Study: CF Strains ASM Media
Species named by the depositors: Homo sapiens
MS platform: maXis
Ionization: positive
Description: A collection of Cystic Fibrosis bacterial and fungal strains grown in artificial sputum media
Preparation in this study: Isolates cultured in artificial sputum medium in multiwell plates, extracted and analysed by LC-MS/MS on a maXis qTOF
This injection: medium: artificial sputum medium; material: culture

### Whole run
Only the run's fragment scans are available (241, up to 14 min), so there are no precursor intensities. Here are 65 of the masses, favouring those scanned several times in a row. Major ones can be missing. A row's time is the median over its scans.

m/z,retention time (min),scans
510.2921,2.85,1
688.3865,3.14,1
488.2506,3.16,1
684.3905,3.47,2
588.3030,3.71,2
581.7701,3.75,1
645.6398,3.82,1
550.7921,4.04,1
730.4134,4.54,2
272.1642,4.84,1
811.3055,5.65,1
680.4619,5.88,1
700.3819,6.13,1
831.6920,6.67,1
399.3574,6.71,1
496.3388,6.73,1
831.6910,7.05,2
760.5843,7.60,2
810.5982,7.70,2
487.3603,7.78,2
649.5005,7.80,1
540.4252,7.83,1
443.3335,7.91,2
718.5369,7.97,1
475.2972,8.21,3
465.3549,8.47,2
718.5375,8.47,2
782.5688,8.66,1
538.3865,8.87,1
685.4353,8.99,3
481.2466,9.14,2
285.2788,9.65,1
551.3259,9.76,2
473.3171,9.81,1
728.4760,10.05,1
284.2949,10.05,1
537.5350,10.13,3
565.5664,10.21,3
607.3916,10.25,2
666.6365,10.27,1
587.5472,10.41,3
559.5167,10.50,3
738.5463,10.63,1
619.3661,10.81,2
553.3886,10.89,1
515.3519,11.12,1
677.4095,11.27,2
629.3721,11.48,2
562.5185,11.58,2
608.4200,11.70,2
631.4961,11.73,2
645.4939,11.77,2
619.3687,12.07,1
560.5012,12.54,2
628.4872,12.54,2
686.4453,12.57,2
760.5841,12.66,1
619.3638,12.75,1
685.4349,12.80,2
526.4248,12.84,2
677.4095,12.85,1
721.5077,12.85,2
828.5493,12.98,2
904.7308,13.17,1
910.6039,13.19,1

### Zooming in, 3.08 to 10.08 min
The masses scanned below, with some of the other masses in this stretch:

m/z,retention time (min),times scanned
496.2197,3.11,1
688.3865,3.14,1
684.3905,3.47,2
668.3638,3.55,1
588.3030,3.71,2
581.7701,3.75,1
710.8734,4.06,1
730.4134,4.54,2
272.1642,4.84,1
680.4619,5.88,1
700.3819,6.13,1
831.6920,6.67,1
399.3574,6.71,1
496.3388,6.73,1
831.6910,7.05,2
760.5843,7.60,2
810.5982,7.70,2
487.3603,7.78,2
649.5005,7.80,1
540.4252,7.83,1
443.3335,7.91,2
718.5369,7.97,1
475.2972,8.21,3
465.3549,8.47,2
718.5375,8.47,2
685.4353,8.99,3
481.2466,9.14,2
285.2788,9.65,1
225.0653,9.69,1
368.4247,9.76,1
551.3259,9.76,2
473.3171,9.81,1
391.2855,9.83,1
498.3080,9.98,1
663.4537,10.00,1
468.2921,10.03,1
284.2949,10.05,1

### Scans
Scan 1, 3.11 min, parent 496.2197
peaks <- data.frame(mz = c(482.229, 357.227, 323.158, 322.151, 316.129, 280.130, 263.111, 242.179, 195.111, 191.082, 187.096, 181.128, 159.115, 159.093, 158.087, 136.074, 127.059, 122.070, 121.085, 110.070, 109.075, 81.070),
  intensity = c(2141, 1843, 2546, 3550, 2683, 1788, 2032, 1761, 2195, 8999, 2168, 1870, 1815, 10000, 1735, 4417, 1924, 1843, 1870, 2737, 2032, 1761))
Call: Fragments with one fitting formula: 121.085 C5H13O3+, 81.070 C6H9+.

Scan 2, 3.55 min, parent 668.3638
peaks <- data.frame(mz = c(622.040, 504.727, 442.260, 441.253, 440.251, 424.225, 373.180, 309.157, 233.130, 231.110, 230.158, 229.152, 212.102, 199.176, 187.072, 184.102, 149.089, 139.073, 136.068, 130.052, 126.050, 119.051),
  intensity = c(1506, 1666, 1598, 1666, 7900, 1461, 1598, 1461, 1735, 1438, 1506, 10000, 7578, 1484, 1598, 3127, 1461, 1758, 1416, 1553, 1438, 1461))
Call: Likely formula C30H49N7O10 ([M+H]+, ion C30H50N7O10+). Class: Peptidomimetics. A better scan would help confirm this.
Fragment ions:
m/z 233.130 C13H17N2O2+
m/z 231.110 C8H15N4O4+
m/z 212.102 C9H14N3O3+

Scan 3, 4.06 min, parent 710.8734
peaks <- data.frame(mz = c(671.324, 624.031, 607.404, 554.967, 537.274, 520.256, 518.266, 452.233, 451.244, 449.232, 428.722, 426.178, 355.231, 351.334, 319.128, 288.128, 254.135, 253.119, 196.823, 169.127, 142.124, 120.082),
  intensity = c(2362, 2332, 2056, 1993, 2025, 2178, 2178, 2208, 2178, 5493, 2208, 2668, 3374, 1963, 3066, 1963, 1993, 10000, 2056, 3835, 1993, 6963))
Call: Fragments with one fitting formula: 142.124 C8H16NO+, 120.082 C8H10N+. Often a marker: 120.082 (phenylalanine immonium); isomers are possible.

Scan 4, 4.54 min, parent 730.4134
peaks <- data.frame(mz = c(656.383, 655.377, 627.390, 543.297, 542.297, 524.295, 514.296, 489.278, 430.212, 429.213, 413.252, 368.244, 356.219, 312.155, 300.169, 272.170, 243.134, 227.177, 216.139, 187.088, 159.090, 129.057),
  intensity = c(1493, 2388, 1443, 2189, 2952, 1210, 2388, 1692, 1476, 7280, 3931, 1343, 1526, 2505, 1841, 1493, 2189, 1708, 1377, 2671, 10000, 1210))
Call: Ion formula probably C36H56N7O9+.
Candidates for C36H55N7O9 [M+H]+, with the chance of each:
CCC(C)C(N)C(=O)NC(C(=O)NC(Cc1c[nH]c2ccccc12)C(=O)NC(C)C(=O)NC(CC(C)C)C(=O)NC(CC(=O)O)C(=O)O)C(C)CC: 0.38
other: 0.62
Fragment ions:
m/z 655.377 C34H51N6O7+ (C2H5NO2 lost)
m/z 627.390 C33H51N6O6+
m/z 227.177 C12H23N2O2+
m/z 216.139 C14H18NO+
m/z 187.088 C11H11N2O+

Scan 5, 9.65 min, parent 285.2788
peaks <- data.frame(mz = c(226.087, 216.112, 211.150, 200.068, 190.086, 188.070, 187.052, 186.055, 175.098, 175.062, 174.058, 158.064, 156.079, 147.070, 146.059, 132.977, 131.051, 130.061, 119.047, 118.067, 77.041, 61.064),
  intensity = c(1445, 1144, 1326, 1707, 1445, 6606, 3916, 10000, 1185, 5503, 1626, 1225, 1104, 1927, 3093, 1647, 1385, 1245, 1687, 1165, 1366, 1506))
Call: Ion formula probably C18H37O2+. Some main peaks are unassigned, so the spectrum may be mixed.

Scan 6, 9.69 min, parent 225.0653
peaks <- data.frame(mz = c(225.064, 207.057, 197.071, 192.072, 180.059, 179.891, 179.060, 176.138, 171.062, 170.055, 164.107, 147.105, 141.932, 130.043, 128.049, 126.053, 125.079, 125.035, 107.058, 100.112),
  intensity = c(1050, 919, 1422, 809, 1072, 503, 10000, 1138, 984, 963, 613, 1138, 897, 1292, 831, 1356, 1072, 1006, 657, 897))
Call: Tentatively phenazine-1-carboxylic acid, O=C(O)c1cccc2nc3ccccc3nc12 (C13H8N2O2, [M+H]+). Class: Diazanaphthalenes.
Candidates for C13H8N2O2 [M+H]+, with the chance of each:
phenazine-1-carboxylic acid, O=C(O)c1cccc2nc3ccccc3nc12: 0.54
other: 0.46
Fragment ions:
m/z 225.064 precursor
m/z 207.057 C13H7N2O+ (H2O lost)
m/z 197.071 C12H9N2O+ (CO lost)
m/z 179.060 C12H7N2+ (CH2O2 lost)
m/z 128.049 C9H6N+ (C4H3NO2 lost)
m/z 125.035 C5H5N2O2+

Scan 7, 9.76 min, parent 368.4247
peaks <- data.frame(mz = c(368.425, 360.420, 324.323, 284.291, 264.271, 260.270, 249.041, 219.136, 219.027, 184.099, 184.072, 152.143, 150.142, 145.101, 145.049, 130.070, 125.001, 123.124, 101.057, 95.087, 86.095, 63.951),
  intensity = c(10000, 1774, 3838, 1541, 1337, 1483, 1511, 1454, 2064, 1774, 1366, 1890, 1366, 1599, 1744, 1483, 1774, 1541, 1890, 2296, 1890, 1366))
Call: Fragments with one fitting formula: 152.143 C10H18N+, 145.101 C11H13+, 95.087 C7H11+.

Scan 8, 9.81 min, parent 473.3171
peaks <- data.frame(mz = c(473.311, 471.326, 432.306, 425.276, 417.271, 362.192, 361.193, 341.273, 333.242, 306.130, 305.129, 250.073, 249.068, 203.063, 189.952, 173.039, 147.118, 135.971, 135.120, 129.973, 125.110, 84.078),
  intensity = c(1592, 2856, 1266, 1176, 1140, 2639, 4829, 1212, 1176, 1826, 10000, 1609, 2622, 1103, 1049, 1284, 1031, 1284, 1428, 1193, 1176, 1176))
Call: Composition C29H46O3P+; not identified further. A better scan would help confirm this.

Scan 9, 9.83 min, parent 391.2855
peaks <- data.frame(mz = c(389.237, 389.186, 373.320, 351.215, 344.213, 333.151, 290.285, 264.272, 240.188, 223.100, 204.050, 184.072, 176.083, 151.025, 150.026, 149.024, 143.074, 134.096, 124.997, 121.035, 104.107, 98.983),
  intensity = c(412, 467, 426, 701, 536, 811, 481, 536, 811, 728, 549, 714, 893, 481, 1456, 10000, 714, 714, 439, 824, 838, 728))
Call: Likely formula C24H38O4 ([M+H]+, ion C24H39O4+). Class: Benzene and substituted derivatives.
Fragment ions:
m/z 149.024 C8H5O3+

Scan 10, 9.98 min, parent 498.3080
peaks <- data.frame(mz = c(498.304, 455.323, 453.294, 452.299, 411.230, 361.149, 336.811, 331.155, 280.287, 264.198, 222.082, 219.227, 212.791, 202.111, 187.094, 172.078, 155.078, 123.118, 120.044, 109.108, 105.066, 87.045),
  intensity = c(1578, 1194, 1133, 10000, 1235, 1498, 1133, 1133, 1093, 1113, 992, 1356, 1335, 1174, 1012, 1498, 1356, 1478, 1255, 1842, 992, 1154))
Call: Ion formula probably C30H41N3NaO2+. This ion alone may not settle the call.

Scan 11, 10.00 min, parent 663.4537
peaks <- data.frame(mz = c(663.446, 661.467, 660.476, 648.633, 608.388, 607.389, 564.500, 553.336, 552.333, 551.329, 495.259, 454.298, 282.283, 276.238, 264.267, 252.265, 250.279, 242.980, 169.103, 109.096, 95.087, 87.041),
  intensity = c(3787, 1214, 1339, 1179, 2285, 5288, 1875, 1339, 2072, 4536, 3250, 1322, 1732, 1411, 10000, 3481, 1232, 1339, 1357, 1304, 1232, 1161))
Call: Composition C42H64O4P+; not identified further. A better scan would help confirm this. Some main peaks are unassigned, so the spectrum may be mixed.

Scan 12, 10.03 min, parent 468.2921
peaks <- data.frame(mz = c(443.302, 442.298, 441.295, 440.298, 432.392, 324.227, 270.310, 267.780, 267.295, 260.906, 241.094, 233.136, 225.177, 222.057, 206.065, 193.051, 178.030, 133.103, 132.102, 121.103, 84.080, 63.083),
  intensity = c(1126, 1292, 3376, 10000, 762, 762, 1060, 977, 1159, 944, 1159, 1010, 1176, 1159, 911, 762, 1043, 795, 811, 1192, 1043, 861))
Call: Precursor loses CO to 440.298. Fragments with one fitting formula: 84.080 C5H10N+.

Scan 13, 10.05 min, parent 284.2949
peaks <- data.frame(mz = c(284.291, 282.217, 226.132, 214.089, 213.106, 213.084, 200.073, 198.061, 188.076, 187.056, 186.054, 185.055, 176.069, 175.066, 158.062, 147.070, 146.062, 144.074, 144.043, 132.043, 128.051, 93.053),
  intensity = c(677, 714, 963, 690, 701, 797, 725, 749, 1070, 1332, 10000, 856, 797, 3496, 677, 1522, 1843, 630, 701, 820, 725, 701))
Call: Ion formula probably C18H38NO+. Some main peaks are unassigned, so the spectrum may be mixed.

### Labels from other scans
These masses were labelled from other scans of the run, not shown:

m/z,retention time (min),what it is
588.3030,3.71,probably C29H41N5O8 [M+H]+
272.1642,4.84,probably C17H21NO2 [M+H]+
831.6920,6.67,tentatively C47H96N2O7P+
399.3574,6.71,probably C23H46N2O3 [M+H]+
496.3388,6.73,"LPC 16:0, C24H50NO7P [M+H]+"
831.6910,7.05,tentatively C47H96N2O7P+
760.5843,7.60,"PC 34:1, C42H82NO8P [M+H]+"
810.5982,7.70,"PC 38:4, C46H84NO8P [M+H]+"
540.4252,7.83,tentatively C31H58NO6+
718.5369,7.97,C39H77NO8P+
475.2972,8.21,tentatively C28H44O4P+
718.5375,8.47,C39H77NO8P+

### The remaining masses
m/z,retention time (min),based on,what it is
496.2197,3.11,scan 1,unassigned
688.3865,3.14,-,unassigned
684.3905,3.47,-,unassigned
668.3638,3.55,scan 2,probably C30H49N7O10 [M+H]+
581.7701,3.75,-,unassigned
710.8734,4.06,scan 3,unassigned
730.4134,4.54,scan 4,tentatively C36H56N7O9+
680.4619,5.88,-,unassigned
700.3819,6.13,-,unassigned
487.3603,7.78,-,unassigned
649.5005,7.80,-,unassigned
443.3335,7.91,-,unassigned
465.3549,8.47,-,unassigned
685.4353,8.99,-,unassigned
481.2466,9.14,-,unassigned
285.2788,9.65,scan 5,tentatively C18H37O2+ (the spectrum may be mixed)
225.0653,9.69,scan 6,"tentatively phenazine-1-carboxylic acid, C13H8N2O2 [M+H]+"
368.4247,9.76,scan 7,unassigned
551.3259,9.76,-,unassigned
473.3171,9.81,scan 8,probably C29H46O3P+
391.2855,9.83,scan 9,probably C24H38O4 [M+H]+
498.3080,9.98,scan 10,tentatively C30H41N3NaO2+
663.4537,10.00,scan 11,probably C42H64O4P+ (the spectrum may be mixed)
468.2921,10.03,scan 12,unassigned
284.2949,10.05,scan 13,tentatively C18H38NO+ (the spectrum may be mixed)